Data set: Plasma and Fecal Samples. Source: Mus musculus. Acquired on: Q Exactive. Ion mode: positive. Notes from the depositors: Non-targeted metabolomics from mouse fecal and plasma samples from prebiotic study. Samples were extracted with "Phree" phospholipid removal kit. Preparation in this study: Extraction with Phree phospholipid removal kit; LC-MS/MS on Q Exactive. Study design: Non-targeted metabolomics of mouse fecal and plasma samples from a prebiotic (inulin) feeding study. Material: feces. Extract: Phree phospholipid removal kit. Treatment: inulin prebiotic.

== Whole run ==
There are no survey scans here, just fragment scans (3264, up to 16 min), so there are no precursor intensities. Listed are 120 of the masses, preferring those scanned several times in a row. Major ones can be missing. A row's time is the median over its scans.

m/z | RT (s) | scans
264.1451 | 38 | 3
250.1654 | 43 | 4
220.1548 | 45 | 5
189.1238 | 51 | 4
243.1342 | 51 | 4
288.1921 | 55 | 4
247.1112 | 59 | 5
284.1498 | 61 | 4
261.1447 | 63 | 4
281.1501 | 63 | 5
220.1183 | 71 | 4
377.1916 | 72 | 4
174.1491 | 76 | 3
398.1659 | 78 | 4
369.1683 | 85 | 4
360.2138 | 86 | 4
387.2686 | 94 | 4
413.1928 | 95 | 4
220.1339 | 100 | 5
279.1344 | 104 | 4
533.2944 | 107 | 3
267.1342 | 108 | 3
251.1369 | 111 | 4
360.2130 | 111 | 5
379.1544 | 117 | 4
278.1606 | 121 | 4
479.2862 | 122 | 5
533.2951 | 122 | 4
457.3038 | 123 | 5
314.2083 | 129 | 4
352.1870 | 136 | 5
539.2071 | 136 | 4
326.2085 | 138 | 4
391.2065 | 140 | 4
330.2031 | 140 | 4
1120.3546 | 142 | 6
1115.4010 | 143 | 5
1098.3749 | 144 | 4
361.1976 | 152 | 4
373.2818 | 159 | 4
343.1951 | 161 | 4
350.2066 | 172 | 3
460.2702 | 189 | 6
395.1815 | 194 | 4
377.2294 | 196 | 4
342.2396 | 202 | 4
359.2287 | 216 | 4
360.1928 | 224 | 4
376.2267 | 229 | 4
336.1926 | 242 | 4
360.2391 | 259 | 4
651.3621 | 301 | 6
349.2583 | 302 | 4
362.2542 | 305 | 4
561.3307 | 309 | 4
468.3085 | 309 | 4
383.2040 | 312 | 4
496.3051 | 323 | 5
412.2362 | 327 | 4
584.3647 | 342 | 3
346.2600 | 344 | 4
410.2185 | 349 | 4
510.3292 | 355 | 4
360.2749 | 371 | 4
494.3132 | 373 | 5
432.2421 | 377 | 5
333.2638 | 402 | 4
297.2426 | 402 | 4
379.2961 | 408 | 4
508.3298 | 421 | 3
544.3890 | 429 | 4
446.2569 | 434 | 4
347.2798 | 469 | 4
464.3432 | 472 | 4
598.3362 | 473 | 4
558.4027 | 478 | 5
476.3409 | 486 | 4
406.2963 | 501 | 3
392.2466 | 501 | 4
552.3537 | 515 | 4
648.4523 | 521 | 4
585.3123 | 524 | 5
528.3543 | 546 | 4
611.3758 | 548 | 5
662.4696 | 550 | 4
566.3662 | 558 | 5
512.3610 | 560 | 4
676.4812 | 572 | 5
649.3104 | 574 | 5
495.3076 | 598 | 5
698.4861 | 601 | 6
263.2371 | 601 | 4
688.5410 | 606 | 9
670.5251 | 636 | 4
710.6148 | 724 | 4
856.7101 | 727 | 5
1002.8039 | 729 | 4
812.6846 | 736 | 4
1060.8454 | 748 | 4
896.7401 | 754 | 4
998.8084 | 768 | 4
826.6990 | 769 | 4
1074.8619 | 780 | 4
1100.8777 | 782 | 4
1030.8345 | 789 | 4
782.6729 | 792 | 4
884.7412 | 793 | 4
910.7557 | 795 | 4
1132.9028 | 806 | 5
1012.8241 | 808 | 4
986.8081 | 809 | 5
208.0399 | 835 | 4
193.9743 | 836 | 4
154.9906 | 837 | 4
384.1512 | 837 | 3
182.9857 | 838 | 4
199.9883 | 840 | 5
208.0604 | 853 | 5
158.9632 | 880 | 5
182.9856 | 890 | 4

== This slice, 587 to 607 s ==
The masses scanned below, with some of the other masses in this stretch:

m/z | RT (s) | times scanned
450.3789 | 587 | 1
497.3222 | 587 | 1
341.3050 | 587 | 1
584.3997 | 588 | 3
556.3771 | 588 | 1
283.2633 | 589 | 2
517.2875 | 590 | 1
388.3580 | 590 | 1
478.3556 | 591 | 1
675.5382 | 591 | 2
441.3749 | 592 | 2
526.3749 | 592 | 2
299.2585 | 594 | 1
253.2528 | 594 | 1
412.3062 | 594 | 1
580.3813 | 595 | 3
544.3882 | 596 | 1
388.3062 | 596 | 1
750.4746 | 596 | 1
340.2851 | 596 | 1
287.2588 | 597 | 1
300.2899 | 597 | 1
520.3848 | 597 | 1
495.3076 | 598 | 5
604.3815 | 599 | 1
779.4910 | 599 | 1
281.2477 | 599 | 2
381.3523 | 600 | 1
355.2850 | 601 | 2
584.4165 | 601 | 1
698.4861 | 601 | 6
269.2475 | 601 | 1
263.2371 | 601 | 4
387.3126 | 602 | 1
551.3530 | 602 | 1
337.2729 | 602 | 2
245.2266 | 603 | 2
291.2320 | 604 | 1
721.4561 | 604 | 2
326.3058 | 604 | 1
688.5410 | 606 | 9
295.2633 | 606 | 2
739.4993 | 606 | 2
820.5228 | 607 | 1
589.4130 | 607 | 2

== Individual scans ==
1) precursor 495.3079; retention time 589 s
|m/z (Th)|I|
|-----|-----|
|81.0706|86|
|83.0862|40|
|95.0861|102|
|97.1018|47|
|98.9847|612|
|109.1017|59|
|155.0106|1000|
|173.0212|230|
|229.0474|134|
Ion C24H48O8P+, likely [M+H]+ of C24H47O8P; structure open. Likely class: Glycerophospholipids.
Assigned peaks: 81.0706: C6H9+; 83.0862: C6H11+; 95.0861: C7H11+; 97.1018: C7H13+; 98.9847: H4O4P+; 109.1017: C8H13+; 155.0106: C3H8O5P+; 173.0212: C3H10O6P+; 229.0474: C6H14O7P+

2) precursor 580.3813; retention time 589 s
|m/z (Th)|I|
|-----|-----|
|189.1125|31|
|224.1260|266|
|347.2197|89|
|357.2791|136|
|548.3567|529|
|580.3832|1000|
Precursor loses CH4O to 548.3567. Candidate ion formulas, none certain: C30H55NNaO8+, score 0.10. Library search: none.

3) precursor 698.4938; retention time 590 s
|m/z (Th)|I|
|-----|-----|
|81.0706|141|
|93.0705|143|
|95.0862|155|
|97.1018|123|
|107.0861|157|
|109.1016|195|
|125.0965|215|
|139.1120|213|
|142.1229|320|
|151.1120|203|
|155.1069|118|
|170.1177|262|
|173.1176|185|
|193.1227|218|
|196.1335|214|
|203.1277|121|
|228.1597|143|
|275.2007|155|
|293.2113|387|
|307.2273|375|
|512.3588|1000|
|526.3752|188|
Small ions: 109.1016 C8H13+, 107.0861 C8H11+, 97.1018 C7H13+, 95.0862 C7H11+, 93.0705 C7H9+, 81.0706 C6H9+. Formula: undetermined. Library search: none.

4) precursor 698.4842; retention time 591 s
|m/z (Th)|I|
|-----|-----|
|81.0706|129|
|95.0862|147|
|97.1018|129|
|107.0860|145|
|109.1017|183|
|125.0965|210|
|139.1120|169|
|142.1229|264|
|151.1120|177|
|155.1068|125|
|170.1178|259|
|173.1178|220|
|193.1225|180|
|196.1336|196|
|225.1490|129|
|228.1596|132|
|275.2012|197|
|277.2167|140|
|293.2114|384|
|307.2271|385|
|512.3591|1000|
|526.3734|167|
Best ion formula, uncertain: C38H68NO10+.
Assigned peaks: 81.0706: C6H9+; 95.0862: C7H11+; 97.1018: C7H13+; 107.0860: C8H11+; 109.1017: C8H13+; 125.0965: C8H13O+; 139.1120: C9H15O+; 142.1229: C8H16NO+; 151.1120: C10H15O+; 155.1068: C9H15O2+; 170.1178: C9H16NO2+; 173.1178: C9H17O3+; 193.1225: C12H17O2+; 196.1336: C11H18NO2+; 225.1490: C13H21O3+; 228.1596: C12H22NO3+; 275.2012: C18H27O2+; 277.2167: C18H29O2+; 293.2114: C18H29O3+; 307.2271: C19H31O3+; 512.3591: C28H50NO7+; 526.3734: C29H52NO7+

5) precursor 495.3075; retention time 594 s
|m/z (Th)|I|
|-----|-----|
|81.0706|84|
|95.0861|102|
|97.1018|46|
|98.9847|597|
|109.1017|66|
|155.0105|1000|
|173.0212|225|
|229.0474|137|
Ion C24H48O8P+, likely [M+H]+ of C24H47O8P; structure open. Likely class: Glycerophospholipids.
Assigned peaks: 81.0706: C6H9+; 95.0861: C7H11+; 97.1018: C7H13+; 98.9847: H4O4P+; 109.1017: C8H13+; 155.0105: C3H8O5P+; 173.0212: C3H10O6P+; 229.0474: C6H14O7P+

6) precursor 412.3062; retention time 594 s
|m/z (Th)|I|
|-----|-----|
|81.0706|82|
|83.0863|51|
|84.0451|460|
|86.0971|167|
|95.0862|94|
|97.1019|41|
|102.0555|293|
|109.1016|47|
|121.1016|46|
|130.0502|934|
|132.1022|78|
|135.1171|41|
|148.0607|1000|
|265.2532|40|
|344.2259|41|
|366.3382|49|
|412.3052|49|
Tentatively the lipid FA 18:1 amide of glutamic acid (C23H41NO5, [M+H]+).
Assigned peaks: 81.0706: C6H9+; 83.0863: C6H11+; 84.0451: C4H6NO+; 86.0971: C5H12N+; 95.0862: C7H11+; 97.1019: C7H13+; 102.0555: C4H8NO2+; 109.1016: C8H13+; 121.1016: C9H13+; 130.0502: C5H8NO3+; 132.1022: C6H14NO2+; 135.1171: C10H15+; 148.0607: C5H10NO4+; 265.2532: C18H33O+; 412.3052: C23H42NO5+ (precursor)

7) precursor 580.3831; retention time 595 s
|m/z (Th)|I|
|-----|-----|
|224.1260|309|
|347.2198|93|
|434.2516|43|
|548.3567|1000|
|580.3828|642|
Precursor loses CH4O to 548.3567. Candidate ion formulas, none certain: C30H55NNaO8+, score 0.09. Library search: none.

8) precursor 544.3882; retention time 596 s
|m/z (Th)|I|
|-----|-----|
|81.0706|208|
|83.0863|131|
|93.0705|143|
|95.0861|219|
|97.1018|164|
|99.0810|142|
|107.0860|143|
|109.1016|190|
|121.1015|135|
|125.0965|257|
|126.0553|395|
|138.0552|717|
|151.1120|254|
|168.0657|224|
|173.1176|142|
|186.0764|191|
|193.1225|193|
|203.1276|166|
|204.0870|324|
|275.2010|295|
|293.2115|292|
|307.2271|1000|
Small ions: 121.1015 C9H13+, 109.1016 C8H13+, 107.0860 C8H11+, 99.0810 C6H11O+, 97.1018 C7H13+, 95.0861 C7H11+, 93.0705 C7H9+, 83.0863 C6H11+, 81.0706 C6H9+. Formula: undetermined. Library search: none.

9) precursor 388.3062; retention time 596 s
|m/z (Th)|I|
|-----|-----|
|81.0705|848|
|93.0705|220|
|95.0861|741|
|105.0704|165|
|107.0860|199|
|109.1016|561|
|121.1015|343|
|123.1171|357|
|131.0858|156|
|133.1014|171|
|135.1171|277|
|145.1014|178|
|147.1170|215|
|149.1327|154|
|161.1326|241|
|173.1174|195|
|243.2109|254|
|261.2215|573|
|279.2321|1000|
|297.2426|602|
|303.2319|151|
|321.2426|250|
[M+NH4]+ of C21H38O5; a weak lead is CCCCCCC(CC1OC1CCCCCCCC(=O)OC)OC(C)=O or something close to it. Likely class: Fatty Acyls.
Chance of each structure for C21H38O5 [M+NH4]+: 15% CCCCCCC(CC1OC1CCCCCCCC(=O)OC)OC(C)=O; 85% something else
Assigned peaks: 81.0705: C6H9+; 93.0705: C7H9+; 95.0861: C7H11+; 105.0704: C8H9+; 107.0860: C8H11+; 109.1016: C8H13+; 121.1015: C9H13+; 123.1171: C9H15+; 131.0858: C10H11+; 133.1014: C10H13+; 135.1171: C10H15+; 145.1014: C11H13+; 147.1170: C11H15+; 149.1327: C11H17+; 161.1326: C12H17+; 173.1174: C9H17O3+; 243.2109: C18H27+; 261.2215: C18H29O+; 279.2321: C18H31O2+; 297.2426: C18H33O3+ (loss of C3H9NO2); 303.2319: C20H31O2+; 321.2426: C20H33O3+

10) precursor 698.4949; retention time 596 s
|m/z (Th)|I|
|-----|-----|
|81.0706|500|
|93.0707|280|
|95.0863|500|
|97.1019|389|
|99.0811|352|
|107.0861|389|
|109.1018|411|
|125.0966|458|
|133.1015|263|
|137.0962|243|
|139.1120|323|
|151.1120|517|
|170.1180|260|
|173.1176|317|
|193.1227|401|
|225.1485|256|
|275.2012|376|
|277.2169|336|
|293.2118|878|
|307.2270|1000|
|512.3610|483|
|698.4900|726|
Small ions: 133.1015 C10H13+, 125.0966 C8H13O+, 109.1018 C8H13+, 107.0861 C8H11+, 99.0811 C6H11O+, 97.1019 C7H13+, 95.0863 C7H11+, 93.0707 C7H9+, 81.0706 C6H9+. Formula: undetermined. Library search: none.

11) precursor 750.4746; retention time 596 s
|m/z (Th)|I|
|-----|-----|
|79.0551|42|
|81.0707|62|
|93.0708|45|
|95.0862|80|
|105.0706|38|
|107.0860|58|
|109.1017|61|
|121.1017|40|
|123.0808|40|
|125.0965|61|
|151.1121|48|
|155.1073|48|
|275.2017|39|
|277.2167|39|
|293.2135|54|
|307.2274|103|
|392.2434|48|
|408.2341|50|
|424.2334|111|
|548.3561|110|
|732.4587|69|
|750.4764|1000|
Small ions: 155.1073 C9H15O2+, 121.1017 C9H13+, 109.1017 C8H13+, 107.0860 C8H11+, 105.0706 C8H9+, 95.0862 C7H11+, 93.0708 C7H9+, 81.0707 C6H9+, 79.0551 C6H7+. Formula: undetermined. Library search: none.

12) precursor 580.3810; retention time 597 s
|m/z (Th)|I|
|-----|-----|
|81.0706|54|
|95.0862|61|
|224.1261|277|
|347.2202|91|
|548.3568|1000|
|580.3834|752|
Best ion formula, uncertain: C30H55NNaO8+. Another ion of the same compound would help confirm this.
Assigned peaks: 81.0706: C6H9+; 95.0862: C7H11+; 224.1261: C10H19NNaO3+; 347.2202: C19H32NaO4+; 548.3568: C29H51NNaO7+ (loss of CH4O); 580.3834: C30H55NNaO8+ (precursor)

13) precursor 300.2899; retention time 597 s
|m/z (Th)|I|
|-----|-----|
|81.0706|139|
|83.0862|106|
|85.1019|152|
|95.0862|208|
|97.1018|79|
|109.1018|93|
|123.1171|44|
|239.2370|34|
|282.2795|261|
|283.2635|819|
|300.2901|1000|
Likely Palmitoylethanolamide, CCCCCCCCCCCCCCCC(=O)NCCO or a close isomer (C18H37NO2, [M+H]+). Likely class: Organonitrogen compounds.
Assigned peaks: 81.0706: C6H9+; 83.0862: C6H11+; 85.1019: C6H13+; 95.0862: C7H11+; 97.1018: C7H13+; 109.1018: C8H13+; 123.1171: C9H15+; 239.2370: C16H31O+ (loss of C2H7NO); 282.2795: C18H36NO+ (loss of H2O); 283.2635: C18H35O2+ (loss of NH3); 300.2901: C18H38NO2+ (precursor)

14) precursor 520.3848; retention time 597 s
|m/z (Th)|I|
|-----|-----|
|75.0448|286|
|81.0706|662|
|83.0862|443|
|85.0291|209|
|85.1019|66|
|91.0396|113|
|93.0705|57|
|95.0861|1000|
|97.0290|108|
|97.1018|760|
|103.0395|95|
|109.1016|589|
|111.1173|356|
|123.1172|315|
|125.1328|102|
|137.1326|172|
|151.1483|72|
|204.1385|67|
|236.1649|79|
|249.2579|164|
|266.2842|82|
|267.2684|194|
Candidate ion formulas, none certain: C27H54NO8+, score 0.76. Under C27H54NO8+: peaks explained: 267.2684 C18H35O+, 266.2842 C18H36N+, 249.2579 C18H33+, 236.1649 C14H22NO2+, 204.1385 C13H18NO+, 151.1483 C11H19+, 137.1326 C10H17+, 125.1328 C9H17+, 123.1172 C9H15+, 111.1173 C8H15+, 109.1016 C8H13+, 103.0395 C4H7O3+, 97.1018 C7H13+, 97.0290 C5H5O2+, 95.0861 C7H11+, 93.0705 C7H9+, 91.0396 C3H7O3+, 85.1019 C6H13+, 85.0291 C4H5O2+, 83.0862 C6H11+, 81.0706 C6H9+, 75.0448 C3H7O2+. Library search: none.

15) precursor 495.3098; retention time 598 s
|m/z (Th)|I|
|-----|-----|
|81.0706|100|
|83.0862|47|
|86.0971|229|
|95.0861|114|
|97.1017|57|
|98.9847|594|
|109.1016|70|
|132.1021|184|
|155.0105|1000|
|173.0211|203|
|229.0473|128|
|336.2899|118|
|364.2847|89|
Small ions: 109.1016 C8H13+, 97.1017 C7H13+, 95.0861 C7H11+, 86.0971 C5H12N+, 81.0706 C6H9+. Formula: undetermined. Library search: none.

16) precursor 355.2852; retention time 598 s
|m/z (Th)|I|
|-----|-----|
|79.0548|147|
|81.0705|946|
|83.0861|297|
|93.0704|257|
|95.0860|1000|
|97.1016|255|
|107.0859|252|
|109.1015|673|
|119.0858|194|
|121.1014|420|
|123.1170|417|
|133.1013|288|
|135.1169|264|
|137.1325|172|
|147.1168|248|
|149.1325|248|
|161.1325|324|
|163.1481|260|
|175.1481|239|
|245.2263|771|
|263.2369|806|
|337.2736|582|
Ion C21H39O4+, likely [M+H]+ of C21H38O4; structure open.
Assigned peaks: 79.0548: C6H7+; 81.0705: C6H9+; 83.0861: C6H11+; 93.0704: C7H9+; 95.0860: C7H11+; 97.1016: C7H13+; 107.0859: C8H11+; 109.1015: C8H13+; 119.0858: C9H11+; 121.1014: C9H13+; 123.1170: C9H15+; 133.1013: C10H13+; 135.1169: C10H15+; 137.1325: C10H17+; 147.1168: C11H15+; 149.1325: C11H17+; 161.1325: C12H17+; 163.1481: C12H19+; 175.1481: C13H19+; 245.2263: C18H29+; 263.2369: C18H31O+ (loss of C3H8O3); 337.2736: C21H37O3+ (loss of H2O)

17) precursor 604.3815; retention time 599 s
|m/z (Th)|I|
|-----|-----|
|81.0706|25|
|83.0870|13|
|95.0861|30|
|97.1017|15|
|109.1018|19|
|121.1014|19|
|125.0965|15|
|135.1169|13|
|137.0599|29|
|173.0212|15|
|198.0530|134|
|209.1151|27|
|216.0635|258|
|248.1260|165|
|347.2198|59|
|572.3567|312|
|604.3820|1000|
Best ion formula, uncertain: C32H55NNaO8+.
Chance of each structure for C32H55NO8 [M+Na]+: 22% CCCC1OC(=O)C(C)CCCCC(=O)CCCC(CC)C=CC=C(COC)CCC(O)C(O)CC(O)CN=C1O; 78% something else
Assigned peaks: 81.0706: C6H9+; 95.0861: C7H11+; 97.1017: C7H13+; 109.1018: C8H13+; 121.1014: C9H13+; 125.0965: C8H13O+; 135.1169: C10H15+; 137.0599: C8H9O2+; 173.0212: C8H6NaO3+; 198.0530: C10H9NNaO2+; 209.1151: C10H18NaO3+; 216.0635: C10H11NNaO3+; 248.1260: C12H19NNaO3+; 347.2198: C19H32NaO4+; 572.3567: C31H51NNaO7+ (loss of CH4O); 604.3820: C32H55NNaO8+ (precursor)

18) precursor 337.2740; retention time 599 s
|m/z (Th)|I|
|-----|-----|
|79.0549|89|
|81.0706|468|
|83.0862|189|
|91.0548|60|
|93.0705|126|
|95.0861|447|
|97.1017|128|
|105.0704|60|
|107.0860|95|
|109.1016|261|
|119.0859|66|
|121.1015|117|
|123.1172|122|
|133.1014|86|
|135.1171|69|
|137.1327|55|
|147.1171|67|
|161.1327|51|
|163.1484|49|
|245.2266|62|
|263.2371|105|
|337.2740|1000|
Tentatively the lipid MG 18:2 (C21H38O4, [M+H-H2O]+).
Assigned peaks: 79.0549: C6H7+; 81.0706: C6H9+; 83.0862: C6H11+; 91.0548: C7H7+; 93.0705: C7H9+; 95.0861: C7H11+; 97.1017: C7H13+; 105.0704: C8H9+; 107.0860: C8H11+; 109.1016: C8H13+; 119.0859: C9H11+; 121.1015: C9H13+; 123.1172: C9H15+; 133.1014: C10H13+; 135.1171: C10H15+; 137.1327: C10H17+; 147.1171: C11H15+; 161.1327: C12H17+; 163.1484: C12H19+; 245.2266: C18H29+ (loss of C3H8O3); 263.2371: C18H31O+ (loss of C3H6O2); 337.2740: C21H37O3+ (precursor)

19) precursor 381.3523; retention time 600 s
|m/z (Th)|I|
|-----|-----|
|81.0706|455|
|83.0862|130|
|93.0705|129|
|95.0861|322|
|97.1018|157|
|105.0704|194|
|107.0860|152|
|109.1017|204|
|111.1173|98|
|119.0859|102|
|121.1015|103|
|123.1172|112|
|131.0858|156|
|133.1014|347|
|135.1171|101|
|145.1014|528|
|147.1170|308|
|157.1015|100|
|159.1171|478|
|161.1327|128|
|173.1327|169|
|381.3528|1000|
Ion C28H45+, likely [M+H-2H2O]+ of C28H48O2; structure open. Likely class: Steroids and steroid derivatives.
Chance of each structure for C28H48O2 [M+H-2H2O]+: 10% CC(C)C(C)CCC(C)C1CCC2C3C(O)C=C4CC(O)CCC4(C)C3CCC12C; 90% something else
Assigned peaks: 81.0706: C6H9+; 83.0862: C6H11+; 93.0705: C7H9+; 95.0861: C7H11+; 97.1018: C7H13+; 105.0704: C8H9+; 107.0860: C8H11+; 109.1017: C8H13+; 111.1173: C8H15+; 119.0859: C9H11+; 121.1015: C9H13+; 123.1172: C9H15+; 131.0858: C10H11+; 133.1014: C10H13+; 135.1171: C10H15+; 145.1014: C11H13+; 147.1170: C11H15+; 157.1015: C12H13+; 159.1171: C12H15+; 161.1327: C12H17+; 173.1327: C13H17+; 381.3528: C28H45+ (precursor)

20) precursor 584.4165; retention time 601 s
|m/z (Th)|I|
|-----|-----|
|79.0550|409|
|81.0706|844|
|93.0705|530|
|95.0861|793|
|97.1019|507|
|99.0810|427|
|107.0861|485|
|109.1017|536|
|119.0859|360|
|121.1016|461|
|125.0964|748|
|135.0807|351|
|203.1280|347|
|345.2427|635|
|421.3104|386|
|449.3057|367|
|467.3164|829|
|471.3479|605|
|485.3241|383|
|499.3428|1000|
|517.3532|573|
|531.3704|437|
Best ion formula, uncertain: C32H58NO8+.
Assigned peaks: 79.0550: C6H7+; 81.0706: C6H9+; 93.0705: C7H9+; 95.0861: C7H11+; 97.1019: C7H13+; 99.0810: C6H11O+; 107.0861: C8H11+; 109.1017: C8H13+; 119.0859: C9H11+; 121.1016: C9H13+; 125.0964: C8H13O+; 135.0807: C9H11O+; 203.1280: C10H19O4+; 421.3104: C29H41O2+; 467.3164: C30H43O4+; 471.3479: C30H47O4+; 499.3428: C31H47O5+; 517.3532: C31H49O6+; 531.3704: C32H51O6+ (loss of 2 H2O + NH3)

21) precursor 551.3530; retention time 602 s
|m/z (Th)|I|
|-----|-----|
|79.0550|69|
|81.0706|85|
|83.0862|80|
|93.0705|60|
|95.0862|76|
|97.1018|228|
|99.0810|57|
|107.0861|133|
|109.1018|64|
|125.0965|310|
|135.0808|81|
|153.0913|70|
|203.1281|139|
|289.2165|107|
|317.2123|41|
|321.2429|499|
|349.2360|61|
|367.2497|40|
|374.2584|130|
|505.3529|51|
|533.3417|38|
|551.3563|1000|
Small ions: 109.1018 C8H13+, 107.0861 C8H11+, 99.0810 C6H11O+, 97.1018 C7H13+, 95.0862 C7H11+, 93.0705 C7H9+, 83.0862 C6H11+, 81.0706 C6H9+, 79.0550 C6H7+. Candidate ion formulas, none certain: C31H52O6P+, score 0.38; C30H51N2O5S+, score 0.15. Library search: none.

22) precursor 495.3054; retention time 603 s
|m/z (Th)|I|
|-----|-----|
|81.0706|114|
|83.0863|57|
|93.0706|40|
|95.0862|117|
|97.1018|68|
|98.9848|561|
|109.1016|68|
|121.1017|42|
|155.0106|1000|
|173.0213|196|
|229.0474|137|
Ion C24H48O8P+, likely [M+H]+ of C24H47O8P; structure open. Likely class: Glycerophospholipids.
Assigned peaks: 81.0706: C6H9+; 83.0863: C6H11+; 93.0706: C7H9+; 95.0862: C7H11+; 97.1018: C7H13+; 98.9848: H4O4P+; 109.1016: C8H13+; 121.1017: C9H13+; 155.0106: C3H8O5P+; 173.0213: C3H10O6P+; 229.0474: C6H14O7P+

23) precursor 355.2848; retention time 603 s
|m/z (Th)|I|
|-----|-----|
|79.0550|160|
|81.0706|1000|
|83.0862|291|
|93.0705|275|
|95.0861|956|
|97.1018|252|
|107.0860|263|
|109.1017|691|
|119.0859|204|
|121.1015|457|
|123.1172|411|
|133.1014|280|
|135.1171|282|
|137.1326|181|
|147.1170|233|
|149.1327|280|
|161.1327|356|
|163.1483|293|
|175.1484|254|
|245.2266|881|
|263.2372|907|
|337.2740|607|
Ion C21H39O4+, likely [M+H]+ of C21H38O4; structure open.
Assigned peaks: 79.0550: C6H7+; 81.0706: C6H9+; 83.0862: C6H11+; 93.0705: C7H9+; 95.0861: C7H11+; 97.1018: C7H13+; 107.0860: C8H11+; 109.1017: C8H13+; 119.0859: C9H11+; 121.1015: C9H13+; 123.1172: C9H15+; 133.1014: C10H13+; 135.1171: C10H15+; 137.1326: C10H17+; 147.1170: C11H15+; 149.1327: C11H17+; 161.1327: C12H17+; 163.1483: C12H19+; 175.1484: C13H19+; 245.2266: C18H29+; 263.2372: C18H31O+ (loss of C3H8O3); 337.2740: C21H37O3+ (loss of H2O)

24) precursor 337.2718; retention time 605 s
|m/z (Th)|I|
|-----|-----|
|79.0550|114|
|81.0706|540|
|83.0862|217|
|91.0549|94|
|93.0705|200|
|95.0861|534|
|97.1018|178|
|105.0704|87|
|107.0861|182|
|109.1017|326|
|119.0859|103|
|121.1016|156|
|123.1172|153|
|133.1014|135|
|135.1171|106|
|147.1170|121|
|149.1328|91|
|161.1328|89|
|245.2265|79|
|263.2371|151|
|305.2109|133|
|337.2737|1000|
Tentatively the lipid MG 18:2 (C21H38O4, [M+H-H2O]+).
Assigned peaks: 79.0550: C6H7+; 81.0706: C6H9+; 83.0862: C6H11+; 91.0549: C7H7+; 93.0705: C7H9+; 95.0861: C7H11+; 97.1018: C7H13+; 105.0704: C8H9+; 107.0861: C8H11+; 109.1017: C8H13+; 119.0859: C9H11+; 121.1016: C9H13+; 123.1172: C9H15+; 133.1014: C10H13+; 135.1171: C10H15+; 147.1170: C11H15+; 149.1328: C11H17+; 161.1328: C12H17+; 245.2265: C18H29+ (loss of C3H8O3); 263.2371: C18H31O+ (loss of C3H6O2); 337.2737: C21H37O3+ (precursor)

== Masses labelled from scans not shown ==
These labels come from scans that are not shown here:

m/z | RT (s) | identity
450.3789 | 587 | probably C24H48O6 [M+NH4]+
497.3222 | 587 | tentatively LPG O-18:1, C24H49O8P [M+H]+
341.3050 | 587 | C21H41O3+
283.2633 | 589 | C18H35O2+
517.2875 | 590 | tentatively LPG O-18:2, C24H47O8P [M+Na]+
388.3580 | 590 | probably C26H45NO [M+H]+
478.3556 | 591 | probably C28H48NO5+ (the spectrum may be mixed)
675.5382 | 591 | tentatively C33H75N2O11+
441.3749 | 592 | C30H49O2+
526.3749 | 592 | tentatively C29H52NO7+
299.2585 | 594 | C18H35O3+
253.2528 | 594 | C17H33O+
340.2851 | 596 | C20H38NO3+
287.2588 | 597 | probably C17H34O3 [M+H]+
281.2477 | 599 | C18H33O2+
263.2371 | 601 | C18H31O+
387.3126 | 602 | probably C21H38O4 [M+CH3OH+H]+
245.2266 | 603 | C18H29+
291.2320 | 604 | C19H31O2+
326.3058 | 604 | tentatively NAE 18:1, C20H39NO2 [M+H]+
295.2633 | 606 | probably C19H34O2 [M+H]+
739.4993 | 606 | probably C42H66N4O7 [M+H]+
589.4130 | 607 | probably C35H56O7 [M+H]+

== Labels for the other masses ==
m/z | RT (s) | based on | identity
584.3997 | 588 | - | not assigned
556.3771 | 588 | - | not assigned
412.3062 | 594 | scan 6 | tentatively FA 18:1 amide of glutamic acid, C23H41NO5 [M+H]+
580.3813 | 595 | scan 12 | tentatively C30H55NNaO8+
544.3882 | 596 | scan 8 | not assigned
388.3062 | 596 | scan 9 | tentatively CCCCCCC(CC1OC1CCCCCCCC(=O)OC)OC(C)=O or an isomer, C21H38O5 [M+NH4]+
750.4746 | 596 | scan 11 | not assigned
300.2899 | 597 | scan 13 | likely Palmitoylethanolamide or an isomer, C18H37NO2 [M+H]+
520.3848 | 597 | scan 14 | not assigned
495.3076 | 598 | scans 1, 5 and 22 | probably C24H47O8P [M+H]+
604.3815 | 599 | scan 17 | tentatively C32H55NNaO8+
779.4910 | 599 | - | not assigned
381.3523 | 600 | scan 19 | probably C28H48O2 [M+H-2H2O]+
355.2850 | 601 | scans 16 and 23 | probably C21H38O4 [M+H]+
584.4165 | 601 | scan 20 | tentatively C32H58NO8+
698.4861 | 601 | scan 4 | tentatively C38H68NO10+
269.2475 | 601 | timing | probably [M+H-H2O]+ of the molecule that gives 287.2588 (C17H34O3)
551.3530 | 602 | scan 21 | not assigned
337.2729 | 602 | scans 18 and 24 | tentatively MG 18:2, C21H38O4 [M+H-H2O]+
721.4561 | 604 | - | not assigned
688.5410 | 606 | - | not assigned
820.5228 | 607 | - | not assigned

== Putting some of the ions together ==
- At 597 s, 2 masses probably come from one molecule, C17H34O3: 287.2588 [M+H]+ and 269.2475 [M+H-H2O]+.